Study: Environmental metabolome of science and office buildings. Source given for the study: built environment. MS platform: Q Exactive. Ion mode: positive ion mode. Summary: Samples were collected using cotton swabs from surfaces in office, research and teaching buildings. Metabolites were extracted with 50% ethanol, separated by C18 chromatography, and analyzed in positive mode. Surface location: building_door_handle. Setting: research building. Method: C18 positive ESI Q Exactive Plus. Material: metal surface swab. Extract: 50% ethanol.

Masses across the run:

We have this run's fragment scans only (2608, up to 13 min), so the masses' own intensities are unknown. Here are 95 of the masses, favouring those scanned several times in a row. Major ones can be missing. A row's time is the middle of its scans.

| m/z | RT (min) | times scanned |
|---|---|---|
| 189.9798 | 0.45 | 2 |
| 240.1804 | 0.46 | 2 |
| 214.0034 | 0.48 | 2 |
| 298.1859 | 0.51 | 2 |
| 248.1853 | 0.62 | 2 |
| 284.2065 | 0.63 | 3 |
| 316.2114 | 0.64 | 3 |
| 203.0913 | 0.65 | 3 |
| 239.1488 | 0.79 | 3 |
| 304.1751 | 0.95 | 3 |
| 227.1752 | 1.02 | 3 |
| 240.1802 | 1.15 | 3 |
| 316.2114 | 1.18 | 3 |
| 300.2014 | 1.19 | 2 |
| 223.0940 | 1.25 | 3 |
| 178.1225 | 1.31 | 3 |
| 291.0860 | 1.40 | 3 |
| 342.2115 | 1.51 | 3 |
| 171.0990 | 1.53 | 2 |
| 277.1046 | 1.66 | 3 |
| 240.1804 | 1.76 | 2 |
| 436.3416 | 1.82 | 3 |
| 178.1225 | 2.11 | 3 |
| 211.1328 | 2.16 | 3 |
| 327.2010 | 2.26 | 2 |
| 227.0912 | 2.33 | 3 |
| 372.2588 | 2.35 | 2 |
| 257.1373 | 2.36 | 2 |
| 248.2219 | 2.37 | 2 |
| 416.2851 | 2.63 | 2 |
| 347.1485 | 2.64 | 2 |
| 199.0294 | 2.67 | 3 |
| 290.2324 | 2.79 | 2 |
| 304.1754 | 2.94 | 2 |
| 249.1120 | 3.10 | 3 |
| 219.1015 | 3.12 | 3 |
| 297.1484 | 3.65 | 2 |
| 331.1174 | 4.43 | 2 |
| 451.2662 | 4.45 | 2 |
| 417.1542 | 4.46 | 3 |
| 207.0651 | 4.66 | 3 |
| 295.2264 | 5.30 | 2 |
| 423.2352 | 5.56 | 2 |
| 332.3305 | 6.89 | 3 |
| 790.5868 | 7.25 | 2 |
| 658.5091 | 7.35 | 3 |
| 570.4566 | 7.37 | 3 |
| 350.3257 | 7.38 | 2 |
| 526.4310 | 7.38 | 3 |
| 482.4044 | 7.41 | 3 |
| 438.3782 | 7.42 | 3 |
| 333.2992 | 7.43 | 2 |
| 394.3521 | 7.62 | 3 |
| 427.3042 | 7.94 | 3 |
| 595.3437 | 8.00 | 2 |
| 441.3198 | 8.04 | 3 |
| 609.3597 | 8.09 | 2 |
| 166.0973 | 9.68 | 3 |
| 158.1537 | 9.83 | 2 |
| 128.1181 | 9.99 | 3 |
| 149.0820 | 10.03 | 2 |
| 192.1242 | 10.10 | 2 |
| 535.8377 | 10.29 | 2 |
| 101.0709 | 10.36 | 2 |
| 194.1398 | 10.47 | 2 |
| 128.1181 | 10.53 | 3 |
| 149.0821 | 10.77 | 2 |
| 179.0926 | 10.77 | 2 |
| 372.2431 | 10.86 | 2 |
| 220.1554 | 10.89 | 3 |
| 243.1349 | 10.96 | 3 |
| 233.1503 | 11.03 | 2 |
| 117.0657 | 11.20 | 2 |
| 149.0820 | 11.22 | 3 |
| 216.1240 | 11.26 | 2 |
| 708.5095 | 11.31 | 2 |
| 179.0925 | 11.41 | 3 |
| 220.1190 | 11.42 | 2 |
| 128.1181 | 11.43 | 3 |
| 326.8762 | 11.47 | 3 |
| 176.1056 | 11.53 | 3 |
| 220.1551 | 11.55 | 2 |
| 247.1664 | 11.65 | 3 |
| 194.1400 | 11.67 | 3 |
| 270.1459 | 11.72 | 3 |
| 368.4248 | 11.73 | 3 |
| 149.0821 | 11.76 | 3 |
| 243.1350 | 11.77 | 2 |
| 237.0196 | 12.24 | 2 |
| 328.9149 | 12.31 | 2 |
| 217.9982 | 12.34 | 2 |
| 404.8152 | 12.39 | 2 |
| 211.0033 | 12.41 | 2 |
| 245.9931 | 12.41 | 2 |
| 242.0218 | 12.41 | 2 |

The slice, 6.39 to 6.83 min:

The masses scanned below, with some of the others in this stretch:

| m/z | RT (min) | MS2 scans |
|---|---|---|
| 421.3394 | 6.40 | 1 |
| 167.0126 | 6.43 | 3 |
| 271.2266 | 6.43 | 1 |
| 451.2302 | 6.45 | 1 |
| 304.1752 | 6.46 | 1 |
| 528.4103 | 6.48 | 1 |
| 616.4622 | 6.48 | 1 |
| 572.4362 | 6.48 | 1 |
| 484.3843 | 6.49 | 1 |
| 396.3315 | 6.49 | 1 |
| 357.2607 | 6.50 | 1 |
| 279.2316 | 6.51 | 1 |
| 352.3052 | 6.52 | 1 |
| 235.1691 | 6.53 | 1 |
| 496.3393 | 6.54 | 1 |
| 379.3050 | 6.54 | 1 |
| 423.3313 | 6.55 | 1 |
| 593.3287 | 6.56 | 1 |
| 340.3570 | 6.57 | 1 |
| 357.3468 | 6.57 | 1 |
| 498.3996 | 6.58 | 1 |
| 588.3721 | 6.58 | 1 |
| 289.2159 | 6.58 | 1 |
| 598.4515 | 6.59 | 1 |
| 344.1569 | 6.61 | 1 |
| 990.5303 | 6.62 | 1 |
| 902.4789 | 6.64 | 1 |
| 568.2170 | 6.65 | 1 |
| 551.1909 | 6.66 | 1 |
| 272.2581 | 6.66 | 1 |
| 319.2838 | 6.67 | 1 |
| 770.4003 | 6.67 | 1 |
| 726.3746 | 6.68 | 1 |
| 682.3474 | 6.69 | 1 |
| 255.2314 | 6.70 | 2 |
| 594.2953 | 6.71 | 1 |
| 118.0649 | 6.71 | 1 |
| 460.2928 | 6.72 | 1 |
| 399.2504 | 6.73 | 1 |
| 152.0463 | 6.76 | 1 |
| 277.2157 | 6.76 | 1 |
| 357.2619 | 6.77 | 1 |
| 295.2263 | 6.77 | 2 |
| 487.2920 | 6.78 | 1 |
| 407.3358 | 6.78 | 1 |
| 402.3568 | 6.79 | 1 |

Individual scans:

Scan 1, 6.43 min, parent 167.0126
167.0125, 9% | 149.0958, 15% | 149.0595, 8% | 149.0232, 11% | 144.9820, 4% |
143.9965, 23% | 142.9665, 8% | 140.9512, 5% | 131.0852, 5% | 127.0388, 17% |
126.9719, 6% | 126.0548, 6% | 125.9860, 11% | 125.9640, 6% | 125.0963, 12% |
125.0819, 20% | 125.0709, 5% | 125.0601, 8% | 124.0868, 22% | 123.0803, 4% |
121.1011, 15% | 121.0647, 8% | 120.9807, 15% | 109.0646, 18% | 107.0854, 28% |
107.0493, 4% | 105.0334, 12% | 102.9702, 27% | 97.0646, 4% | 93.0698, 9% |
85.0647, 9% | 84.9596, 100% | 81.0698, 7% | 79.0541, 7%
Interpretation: Likely calcium adduct ion: CaC5H7N2O2+. A better scan would help confirm this.

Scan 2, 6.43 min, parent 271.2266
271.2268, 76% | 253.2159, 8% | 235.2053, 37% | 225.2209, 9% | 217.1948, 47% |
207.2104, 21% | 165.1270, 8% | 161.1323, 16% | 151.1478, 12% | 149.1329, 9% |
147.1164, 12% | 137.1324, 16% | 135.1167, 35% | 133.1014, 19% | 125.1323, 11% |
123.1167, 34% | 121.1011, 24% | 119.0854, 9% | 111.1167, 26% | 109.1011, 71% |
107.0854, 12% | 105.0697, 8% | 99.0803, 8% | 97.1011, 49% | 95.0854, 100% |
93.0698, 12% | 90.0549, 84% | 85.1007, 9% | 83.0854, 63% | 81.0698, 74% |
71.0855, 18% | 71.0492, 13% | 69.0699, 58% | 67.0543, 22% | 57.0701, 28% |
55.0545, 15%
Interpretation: C16H31O3+; most likely C16H30O3 as [M+H]+. No structure assigned.
Peak assignments: 55.0545 C4H7+ | 57.0701 C4H9+ | 67.0543 C5H7+ | 69.0699 C5H9+ | 71.0492 C4H7O+ | 71.0855 C5H11+ | 81.0698 C6H9+ | 83.0854 C6H11+ | 85.1007 C6H13+ | 93.0698 C7H9+ | 95.0854 C7H11+ | 97.1011 C7H13+ | 99.0803 C6H11O+ | 105.0697 C8H9+ | 107.0854 C8H11+ | 109.1011 C8H13+ | 111.1167 C8H15+ | 119.0854 C9H11+ | 121.1011 C9H13+ | 123.1167 C9H15+ | 125.1323 C9H17+ | 133.1014 C10H13+ | 135.1167 C10H15+ | 137.1324 C10H17+ | 147.1164 C11H15+ | 149.1329 C11H17+ | 151.1478 C11H19+ | 207.2104 C15H27+ (loss of CH2O2 + H2O) | 217.1948 C16H25+ (loss of 3 H2O) | 225.2209 C15H29O+ (loss of CH2O2) | 235.2053 C16H27O+ (loss of 2 H2O) | 253.2159 C16H29O2+ (loss of H2O) | 271.2268 C16H31O3+ (precursor)

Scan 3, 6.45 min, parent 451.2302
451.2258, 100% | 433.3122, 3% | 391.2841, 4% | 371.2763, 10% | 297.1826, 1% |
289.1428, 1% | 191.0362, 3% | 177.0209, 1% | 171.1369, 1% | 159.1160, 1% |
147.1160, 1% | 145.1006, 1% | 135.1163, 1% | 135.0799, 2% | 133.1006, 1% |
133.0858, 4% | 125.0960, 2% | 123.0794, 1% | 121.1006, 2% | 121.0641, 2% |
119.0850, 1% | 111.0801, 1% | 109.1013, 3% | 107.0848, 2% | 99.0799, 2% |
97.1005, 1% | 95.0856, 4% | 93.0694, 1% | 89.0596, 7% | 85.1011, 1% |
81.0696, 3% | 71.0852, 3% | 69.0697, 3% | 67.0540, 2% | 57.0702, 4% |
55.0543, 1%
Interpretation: By mass alone: 159.1160 C12H15+, 147.1160 C11H15+, 145.1006 C11H13+, 135.1163 C10H15+, 133.1006 C10H13+, 133.0858 C6H13O3+, 125.0960 C8H13O+, 121.1006 C9H13+, 119.0850 C9H11+, 111.0801 C7H11O+, 109.1013 C8H13+, 107.0848 C8H11+, 97.1005 C7H13+, 95.0856 C7H11+, 93.0694 C7H9+, 89.0596 C4H9O2+, 85.1011 C6H13+, 81.0696 C6H9+, 71.0852 C5H11+, 69.0697 C5H9+, 67.0540 C5H7+, 57.0702 C4H9+, 55.0543 C4H7+. Often a marker: 133.0858 (polyethylene glycol unit), 89.0596 (polyethylene glycol unit); isomers are possible. Formula: undetermined. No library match.

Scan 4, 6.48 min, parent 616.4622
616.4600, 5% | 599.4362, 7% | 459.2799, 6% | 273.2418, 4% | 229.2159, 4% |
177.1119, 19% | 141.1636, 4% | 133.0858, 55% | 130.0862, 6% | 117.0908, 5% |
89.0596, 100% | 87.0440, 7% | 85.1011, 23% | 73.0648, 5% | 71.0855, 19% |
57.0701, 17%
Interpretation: Composition C30H66NO11+; not identified further. Class: Organooxygen compounds.
Peak assignments: 57.0701 C4H9+ | 71.0855 C5H11+ | 73.0648 C4H9O+ | 85.1011 C6H13+ | 87.0440 C4H7O2+ | 89.0596 C4H9O2+ | 117.0908 C6H13O2+ | 133.0858 C6H13O3+ | 141.1636 C10H21+ | 177.1119 C8H17O4+ | 229.2159 C14H29O2+ | 273.2418 C16H33O3+ | 459.2799 C20H43O11+ | 599.4362 C30H63O11+ (loss of NH3) | 616.4600 C30H66NO11+ (precursor)

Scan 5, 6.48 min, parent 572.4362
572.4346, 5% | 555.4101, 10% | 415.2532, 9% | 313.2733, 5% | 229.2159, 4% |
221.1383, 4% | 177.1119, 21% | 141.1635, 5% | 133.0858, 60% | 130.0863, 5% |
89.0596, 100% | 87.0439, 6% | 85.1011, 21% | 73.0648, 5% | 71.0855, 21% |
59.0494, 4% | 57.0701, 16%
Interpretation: Composition C28H62NO10+; not identified further. Class: Organooxygen compounds.
Peak assignments: 57.0701 C4H9+ | 59.0494 C3H7O+ | 71.0855 C5H11+ | 73.0648 C4H9O+ | 85.1011 C6H13+ | 87.0439 C4H7O2+ | 89.0596 C4H9O2+ | 133.0858 C6H13O3+ | 141.1635 C10H21+ | 177.1119 C8H17O4+ | 221.1383 C10H21O5+ | 229.2159 C14H29O2+ | 313.2733 C19H37O3+ | 415.2532 C18H39O10+ | 555.4101 C28H59O10+ (loss of NH3) | 572.4346 C28H62NO10+ (precursor)

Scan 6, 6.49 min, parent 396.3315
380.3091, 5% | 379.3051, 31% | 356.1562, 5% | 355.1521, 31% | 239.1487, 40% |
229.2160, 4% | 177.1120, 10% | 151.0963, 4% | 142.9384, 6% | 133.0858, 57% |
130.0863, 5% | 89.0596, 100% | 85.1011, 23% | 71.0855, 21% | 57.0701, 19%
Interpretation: Tentatively 2-[2-[2-[2-(2-decoxyethoxy)ethoxy]ethoxy]ethoxy]ethanol, CCCCCCCCCCOCCOCCOCCOCCOCCO or a related isomer (C20H42O6, [M+NH4]+). Class: Organooxygen compounds.
Peak assignments: 57.0701 C4H9+ | 71.0855 C5H11+ | 85.1011 C6H13+ | 89.0596 C4H9O2+ | 133.0858 C6H13O3+ | 151.0963 C6H15O4+ | 177.1120 C8H17O4+ | 239.1487 C10H23O6+ | 379.3051 C20H43O6+ (loss of NH3)

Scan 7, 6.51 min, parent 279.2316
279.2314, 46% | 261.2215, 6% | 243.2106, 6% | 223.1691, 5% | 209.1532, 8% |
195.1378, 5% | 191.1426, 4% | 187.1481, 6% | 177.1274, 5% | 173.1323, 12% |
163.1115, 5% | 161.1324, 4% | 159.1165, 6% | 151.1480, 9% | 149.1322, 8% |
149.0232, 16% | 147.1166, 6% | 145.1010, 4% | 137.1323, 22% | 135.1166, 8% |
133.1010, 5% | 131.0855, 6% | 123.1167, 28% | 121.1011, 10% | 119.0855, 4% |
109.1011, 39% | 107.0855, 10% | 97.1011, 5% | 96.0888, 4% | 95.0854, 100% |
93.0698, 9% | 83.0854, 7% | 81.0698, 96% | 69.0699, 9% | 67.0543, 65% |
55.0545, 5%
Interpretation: Composition C18H31O2+; not identified further. Class: Fatty Acyls.
Peak assignments: 55.0545 C4H7+ | 67.0543 C5H7+ | 69.0699 C5H9+ | 81.0698 C6H9+ | 83.0854 C6H11+ | 93.0698 C7H9+ | 95.0854 C7H11+ | 97.1011 C7H13+ | 107.0855 C8H11+ | 109.1011 C8H13+ | 119.0855 C9H11+ | 121.1011 C9H13+ | 123.1167 C9H15+ | 131.0855 C10H11+ | 133.1010 C10H13+ | 135.1166 C10H15+ | 137.1323 C10H17+ | 145.1010 C11H13+ | 147.1166 C11H15+ | 149.1322 C11H17+ | 151.1480 C11H19+ | 161.1324 C12H17+ | 163.1115 C11H15O+ | 177.1274 C12H17O+ | 191.1426 C13H19O+ (loss of C5H12O) | 195.1378 C12H19O2+ (loss of C6H12) | 209.1532 C13H21O2+ (loss of C5H10) | 223.1691 C14H23O2+ (loss of C4H8) | 243.2106 C18H27+ (loss of 2 H2O) | 261.2215 C18H29O+ (loss of H2O) | 279.2314 C18H31O2+ (precursor)

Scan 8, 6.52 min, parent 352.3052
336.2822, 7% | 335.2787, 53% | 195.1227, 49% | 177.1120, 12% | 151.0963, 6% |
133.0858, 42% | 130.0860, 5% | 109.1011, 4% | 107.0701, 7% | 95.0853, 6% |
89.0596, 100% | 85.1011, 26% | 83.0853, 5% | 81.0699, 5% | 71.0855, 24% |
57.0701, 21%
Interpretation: C18H42NO5+; most likely C18H38O5 as [M+NH4]+. No structure assigned. Class: Organooxygen compounds.
Peak assignments: 57.0701 C4H9+ | 71.0855 C5H11+ | 81.0699 C6H9+ | 83.0853 C6H11+ | 85.1011 C6H13+ | 95.0853 C7H11+ | 107.0701 C4H11O3+ | 109.1011 C8H13+ | 151.0963 C6H15O4+ | 195.1227 C8H19O5+ | 335.2787 C18H39O5+ (loss of NH3)
Chance of each structure for C18H38O5 [M+NH4]+: 2-[2-[2-(2-decoxyethoxy)ethoxy]ethoxy]ethanol, CCCCCCCCCCOCCOCCOCCOCCO (37%) | 2-[2-[2-[2-(8-methylnonoxy)ethoxy]ethoxy]ethoxy]ethanol, CC(C)CCCCCCCOCCOCCOCCOCCO (5%) | not listed (58%)

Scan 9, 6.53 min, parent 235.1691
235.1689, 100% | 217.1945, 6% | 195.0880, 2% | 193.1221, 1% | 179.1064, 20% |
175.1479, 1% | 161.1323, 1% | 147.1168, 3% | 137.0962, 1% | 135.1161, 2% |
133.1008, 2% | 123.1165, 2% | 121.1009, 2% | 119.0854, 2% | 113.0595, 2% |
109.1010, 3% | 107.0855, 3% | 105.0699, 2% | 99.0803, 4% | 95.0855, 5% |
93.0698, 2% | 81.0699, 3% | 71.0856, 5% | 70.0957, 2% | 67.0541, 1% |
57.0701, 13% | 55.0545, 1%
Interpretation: Composition C15H23O2+; not identified further.
Peak assignments: 55.0545 C4H7+ | 57.0701 C4H9+ | 67.0541 C5H7+ | 71.0856 C5H11+ | 81.0699 C6H9+ | 93.0698 C7H9+ | 95.0855 C7H11+ | 99.0803 C6H11O+ | 105.0699 C8H9+ | 107.0855 C8H11+ | 109.1010 C8H13+ | 113.0595 C6H9O2+ | 119.0854 C9H11+ | 121.1009 C9H13+ | 123.1165 C9H15+ | 133.1008 C10H13+ | 135.1161 C10H15+ | 137.0962 C9H13O+ (loss of C6H10O) | 147.1168 C11H15+ (loss of C4H8O2) | 161.1323 C12H17+ (loss of C3H6O2) | 175.1479 C13H19+ (loss of C2H4O2) | 179.1064 C11H15O2+ (loss of C4H8) | 193.1221 C12H17O2+ (loss of C3H6) | 235.1689 C15H23O2+ (precursor)

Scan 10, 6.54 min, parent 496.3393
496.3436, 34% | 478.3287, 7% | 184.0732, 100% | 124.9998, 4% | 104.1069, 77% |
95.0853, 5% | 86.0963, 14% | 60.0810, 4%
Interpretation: Level 3: LPC 16:0 | C24H50NO7P | [M+H]+.
Peak assignments: 60.0810 C3H10N+ | 86.0963 C5H12N+ | 95.0853 C7H11+ | 104.1069 C5H14NO+ | 124.9998 C2H6O4P+ | 184.0732 C5H15NO4P+ | 478.3287 C24H49NO6P+ (loss of H2O) | 496.3436 C24H51NO7P+ (precursor)

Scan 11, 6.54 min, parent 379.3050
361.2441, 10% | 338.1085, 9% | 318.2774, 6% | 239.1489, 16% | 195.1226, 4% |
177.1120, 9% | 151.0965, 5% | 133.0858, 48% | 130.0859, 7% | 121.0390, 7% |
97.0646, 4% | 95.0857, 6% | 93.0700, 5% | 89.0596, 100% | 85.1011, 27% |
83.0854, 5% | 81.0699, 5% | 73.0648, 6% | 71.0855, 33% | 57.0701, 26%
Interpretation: Comes out with scan 6, and together they fit one molecule, C20H42O6, as [M+NH4]+ there and [M+H]+ here. That would make the ion C20H43O6+.
Peak assignments: 57.0701 C4H9+ | 71.0855 C5H11+ | 73.0648 C4H9O+ | 81.0699 C6H9+ | 83.0854 C6H11+ | 85.1011 C6H13+ | 89.0596 C4H9O2+ | 93.0700 C7H9+ | 95.0857 C7H11+ | 97.0646 C6H9O+ | 133.0858 C6H13O3+ | 151.0965 C6H15O4+ | 177.1120 C8H17O4+ | 195.1226 C8H19O5+ | 239.1489 C10H23O6+

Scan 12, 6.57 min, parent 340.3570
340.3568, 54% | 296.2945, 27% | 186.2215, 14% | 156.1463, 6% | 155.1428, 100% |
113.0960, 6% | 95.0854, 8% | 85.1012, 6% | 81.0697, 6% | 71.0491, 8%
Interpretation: Composition C22H46NO+; not identified further.
Peak assignments: 71.0491 C4H7O+ | 81.0697 C6H9+ | 85.1012 C6H13+ | 95.0854 C7H11+ | 113.0960 C7H13O+ | 155.1428 C10H19O+ | 186.2215 C12H28N+ | 296.2945 C19H38NO+ (loss of C3H8) | 340.3568 C22H46NO+ (precursor)

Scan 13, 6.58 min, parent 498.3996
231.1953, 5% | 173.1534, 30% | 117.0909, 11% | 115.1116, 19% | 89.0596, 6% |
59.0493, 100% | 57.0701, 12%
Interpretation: C25H56NO8+; most likely C25H52O8 as [M+NH4]+. No structure assigned. Class: Organooxygen compounds.
Peak assignments: 57.0701 C4H9+ | 59.0493 C3H7O+ | 89.0596 C4H9O2+ | 115.1116 C7H15O+ | 117.0909 C6H13O2+ | 173.1534 C10H21O2+ | 231.1953 C13H27O3+
Chance of each structure for C25H52O8 [M+NH4]+: CCCCOCC(C)OCC(C)OCC(C)OCC(C)OCC(C)OCC(C)OCC(C)O (36%) | CCCCOC(C)COC(C)COC(C)COC(C)COC(C)COC(C)COC(C)CO (7%) | CCC(C)OCC(C)OCC(C)OCC(C)OCC(C)OCC(C)OCC(C)OCC(C)O (5%) | CC(C)COC(C)COC(C)COC(C)COC(C)COC(C)COC(C)COC(C)CO (4%) | not listed (48%)

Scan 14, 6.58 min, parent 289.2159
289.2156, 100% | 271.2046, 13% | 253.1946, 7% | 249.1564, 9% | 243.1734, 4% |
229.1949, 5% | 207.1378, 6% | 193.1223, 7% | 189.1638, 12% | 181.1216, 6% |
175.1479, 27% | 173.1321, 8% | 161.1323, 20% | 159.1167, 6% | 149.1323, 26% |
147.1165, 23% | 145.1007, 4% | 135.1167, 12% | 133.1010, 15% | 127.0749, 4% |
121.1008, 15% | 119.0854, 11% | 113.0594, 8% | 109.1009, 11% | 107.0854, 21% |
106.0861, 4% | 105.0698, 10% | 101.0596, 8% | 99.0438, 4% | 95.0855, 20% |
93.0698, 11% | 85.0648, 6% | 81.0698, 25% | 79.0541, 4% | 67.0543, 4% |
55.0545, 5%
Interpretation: Composition C19H29O2+; not identified further.
Peak assignments: 55.0545 C4H7+ | 67.0543 C5H7+ | 79.0541 C6H7+ | 81.0698 C6H9+ | 85.0648 C5H9O+ | 93.0698 C7H9+ | 95.0855 C7H11+ | 99.0438 C5H7O2+ | 101.0596 C5H9O2+ | 105.0698 C8H9+ | 107.0854 C8H11+ | 109.1009 C8H13+ | 113.0594 C6H9O2+ | 119.0854 C9H11+ | 121.1008 C9H13+ | 127.0749 C7H11O2+ | 133.1010 C10H13+ | 135.1167 C10H15+ | 145.1007 C11H13+ | 147.1165 C11H15+ | 149.1323 C11H17+ | 159.1167 C12H15+ | 161.1323 C12H17+ | 173.1321 C13H17+ | 175.1479 C13H19+ | 181.1216 C11H17O2+ | 189.1638 C14H21+ | 193.1223 C12H17O2+ (loss of C7H12) | 207.1378 C13H19O2+ (loss of C6H10) | 229.1949 C17H25+ (loss of C2H4O2) | 243.1734 C17H23O+ (loss of C2H6O) | 253.1946 C19H25+ (loss of 2 H2O) | 271.2046 C19H27O+ (loss of H2O) | 289.2156 C19H29O2+ (precursor)

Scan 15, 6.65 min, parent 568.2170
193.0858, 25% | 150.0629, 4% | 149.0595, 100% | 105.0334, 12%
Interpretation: C30H34NO10+; most likely C30H30O10 as [M+NH4]+. No structure assigned.
Peak assignments: 105.0334 C7H5O+ | 149.0595 C9H9O2+ | 193.0858 C11H13O3+
Chance of each structure for C30H30O10 [M+NH4]+: O=C(OCCOCCOC(=O)c1ccccc1C(=O)OCCOCCOC(=O)c1ccccc1)c1ccccc1 (in silico) (19%) | not listed (81%)

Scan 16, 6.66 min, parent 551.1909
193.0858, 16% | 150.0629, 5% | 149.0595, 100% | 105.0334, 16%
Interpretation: Elutes with scan 15, and together they fit one molecule, C30H30O10, as [M+NH4]+ there and [M+H]+ here. That would make the ion C30H31O10+.
Peak assignments: 105.0334 C7H5O+ | 149.0595 C9H9O2+ | 193.0858 C11H13O3+

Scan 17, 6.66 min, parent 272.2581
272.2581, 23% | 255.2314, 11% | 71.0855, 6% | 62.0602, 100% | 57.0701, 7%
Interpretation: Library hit: Myristoyl Ethanolamide; C16H33NO2; [M+H]+; CCCCCCCCCCCCCC(=O)NCCO. Shorthand NAE 14:0. Chain isomers are possible. Belongs to Organic nitrogen compounds > Organonitrogen compounds.
Peak assignments: 57.0701 C4H9+ | 62.0602 C2H8NO+ | 71.0855 C5H11+ | 272.2581 C16H34NO2+ (precursor)

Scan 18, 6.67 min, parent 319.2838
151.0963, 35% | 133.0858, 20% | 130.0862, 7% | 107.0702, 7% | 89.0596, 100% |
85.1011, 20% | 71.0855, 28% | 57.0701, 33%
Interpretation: Putatively Triethylene Glycol Monododecyl Ether (C18H38O4, [M+H]+): CCCCCCCCCCCCOCCOCCOCCO Branching and double-bond position are not determined by this spectrum.
Peak assignments: 57.0701 C4H9+ | 71.0855 C5H11+ | 85.1011 C6H13+ | 107.0702 C4H11O3+ | 151.0963 C6H15O4+

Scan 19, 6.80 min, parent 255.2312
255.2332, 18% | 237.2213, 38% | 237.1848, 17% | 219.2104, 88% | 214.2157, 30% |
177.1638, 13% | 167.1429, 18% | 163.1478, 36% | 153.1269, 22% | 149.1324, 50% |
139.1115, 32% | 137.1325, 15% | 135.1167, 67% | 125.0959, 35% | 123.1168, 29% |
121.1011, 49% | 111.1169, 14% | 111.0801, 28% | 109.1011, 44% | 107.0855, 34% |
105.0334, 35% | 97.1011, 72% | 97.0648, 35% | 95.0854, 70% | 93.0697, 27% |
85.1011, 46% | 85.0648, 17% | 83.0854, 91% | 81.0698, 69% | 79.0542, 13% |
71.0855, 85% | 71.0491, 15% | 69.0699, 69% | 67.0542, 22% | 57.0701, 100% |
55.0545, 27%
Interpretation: Composition C16H31O2+; not identified further. Class: Fatty Acyls.
Peak assignments: 55.0545 C4H7+ | 57.0701 C4H9+ | 67.0542 C5H7+ | 69.0699 C5H9+ | 71.0491 C4H7O+ | 71.0855 C5H11+ | 79.0542 C6H7+ | 81.0698 C6H9+ | 83.0854 C6H11+ | 85.0648 C5H9O+ | 85.1011 C6H13+ | 93.0697 C7H9+ | 95.0854 C7H11+ | 97.0648 C6H9O+ | 97.1011 C7H13+ | 107.0855 C8H11+ | 109.1011 C8H13+ | 111.0801 C7H11O+ | 111.1169 C8H15+ | 121.1011 C9H13+ | 123.1168 C9H15+ | 125.0959 C8H13O+ | 135.1167 C10H15+ | 137.1325 C10H17+ | 139.1115 C9H15O+ | 153.1269 C10H17O+ | 167.1429 C11H19O+ (loss of C5H12O) | 177.1638 C13H21+ | 219.2104 C16H27+ (loss of 2 H2O) | 237.2213 C16H29O+ (loss of H2O) | 255.2332 C16H31O2+ (precursor)

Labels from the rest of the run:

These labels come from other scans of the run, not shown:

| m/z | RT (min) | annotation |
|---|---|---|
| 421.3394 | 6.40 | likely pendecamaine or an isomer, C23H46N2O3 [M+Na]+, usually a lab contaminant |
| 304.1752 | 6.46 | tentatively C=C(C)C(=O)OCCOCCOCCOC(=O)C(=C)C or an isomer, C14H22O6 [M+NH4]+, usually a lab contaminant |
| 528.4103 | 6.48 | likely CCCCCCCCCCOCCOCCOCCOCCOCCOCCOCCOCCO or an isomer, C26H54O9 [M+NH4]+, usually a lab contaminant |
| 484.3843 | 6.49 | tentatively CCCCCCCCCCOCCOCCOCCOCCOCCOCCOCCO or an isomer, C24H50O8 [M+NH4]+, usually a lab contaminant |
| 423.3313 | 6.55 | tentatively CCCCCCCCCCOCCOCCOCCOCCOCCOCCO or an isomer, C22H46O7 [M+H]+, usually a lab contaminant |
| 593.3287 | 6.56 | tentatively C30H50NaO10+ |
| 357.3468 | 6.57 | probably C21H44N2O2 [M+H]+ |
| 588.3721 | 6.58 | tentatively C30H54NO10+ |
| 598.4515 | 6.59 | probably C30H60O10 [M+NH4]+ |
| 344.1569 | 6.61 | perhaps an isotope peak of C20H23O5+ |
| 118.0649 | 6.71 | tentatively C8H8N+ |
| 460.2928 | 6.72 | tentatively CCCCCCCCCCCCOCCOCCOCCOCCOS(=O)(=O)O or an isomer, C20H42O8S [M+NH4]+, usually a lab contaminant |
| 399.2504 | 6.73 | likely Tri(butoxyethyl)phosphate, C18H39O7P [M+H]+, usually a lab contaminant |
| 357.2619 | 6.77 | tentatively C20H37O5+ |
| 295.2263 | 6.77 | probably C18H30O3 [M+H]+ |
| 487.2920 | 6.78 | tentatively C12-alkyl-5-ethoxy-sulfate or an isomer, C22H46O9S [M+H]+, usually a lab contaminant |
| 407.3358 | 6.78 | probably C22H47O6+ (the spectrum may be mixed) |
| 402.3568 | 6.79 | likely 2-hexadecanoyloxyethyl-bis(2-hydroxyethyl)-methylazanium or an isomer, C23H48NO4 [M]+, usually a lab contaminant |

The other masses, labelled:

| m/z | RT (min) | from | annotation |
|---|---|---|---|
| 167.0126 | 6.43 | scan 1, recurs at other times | probably a calcium adduct ion (perhaps background, or a peak's tail) |
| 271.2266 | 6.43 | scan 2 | probably C16H30O3 [M+H]+ |
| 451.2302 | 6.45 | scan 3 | unassigned |
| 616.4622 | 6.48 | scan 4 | C30H66NO11+, in a PEG-type series, so probably a contaminant |
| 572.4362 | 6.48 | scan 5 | C28H62NO10+, in a PEG-type series, so probably a contaminant |
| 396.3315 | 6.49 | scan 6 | tentatively 2-[2-[2-[2-(2-decoxyethoxy)ethoxy]ethoxy]ethoxy]ethanol or an isomer, C20H42O6 [M+NH4]+, usually a lab contaminant |
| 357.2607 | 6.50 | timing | probably [M+Na]+ of the molecule that gives 352.3052 (C18H38O5), in a PEG-type series, so probably a contaminant |
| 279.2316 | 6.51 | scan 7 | C18H31O2+ |
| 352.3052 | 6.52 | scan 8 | probably C18H38O5 [M+NH4]+, in a PEG-type series, so probably a contaminant |
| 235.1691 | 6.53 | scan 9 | C15H23O2+ |
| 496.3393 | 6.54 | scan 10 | LPC 16:0, C24H50NO7P [M+H]+ |
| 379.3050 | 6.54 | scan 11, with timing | probably [M+H]+ of the molecule that gives 396.3315 (C20H42O6), usually a lab contaminant |
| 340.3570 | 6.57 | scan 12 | C22H46NO+ |
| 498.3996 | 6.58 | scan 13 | probably C25H52O8 [M+NH4]+ |
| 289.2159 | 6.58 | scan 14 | C19H29O2+ |
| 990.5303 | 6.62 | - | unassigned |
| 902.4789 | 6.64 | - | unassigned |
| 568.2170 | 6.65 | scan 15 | probably C30H30O10 [M+NH4]+ |
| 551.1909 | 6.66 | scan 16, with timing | probably [M+H]+ of the molecule that gives 568.2170 (C30H30O10) |
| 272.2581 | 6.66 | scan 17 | putatively Myristoyl Ethanolamide or an isomer, C16H33NO2 [M+H]+ |
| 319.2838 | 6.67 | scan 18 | putatively Triethylene Glycol Monododecyl Ether or an isomer, C18H38O4 [M+H]+, usually a lab contaminant |
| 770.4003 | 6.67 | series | likely an ethoxylated polymer, in a series with steps of C2H4O |
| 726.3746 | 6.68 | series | likely an ethoxylated polymer, in a series with steps of C2H4O |
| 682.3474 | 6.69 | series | likely an ethoxylated polymer, in a series with steps of C2H4O |
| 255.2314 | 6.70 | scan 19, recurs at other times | C16H31O2+ (perhaps background, or a peak's tail) |
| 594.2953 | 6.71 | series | likely an ethoxylated polymer, in a series with steps of C2H4O |
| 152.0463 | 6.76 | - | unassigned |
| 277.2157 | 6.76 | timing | probably [M+H-H2O]+ of the molecule that gives 295.2263 (C18H30O3) |

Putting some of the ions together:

- At 6.49 min, 2 masses probably come from one molecule, tentatively 2-[2-[2-[2-(2-decoxyethoxy)ethoxy]ethoxy]ethoxy]ethanol or an isomer (C20H42O6), usually a lab contaminant: 396.3315 [M+NH4]+ and 379.3050 [M+H]+.
- At 6.52 min, 2 masses probably come from one molecule, C18H38O5, in a PEG-type series, so probably a contaminant: 352.3052 [M+NH4]+ and 357.2607 [M+Na]+.
- At 6.65 min, 2 masses probably come from one molecule, C30H30O10: 568.2170 [M+NH4]+ and 551.1909 [M+H]+.
- At 6.77 min, 2 masses probably come from one molecule, C18H30O3: 295.2263 [M+H]+ and 277.2157 [M+H-H2O]+.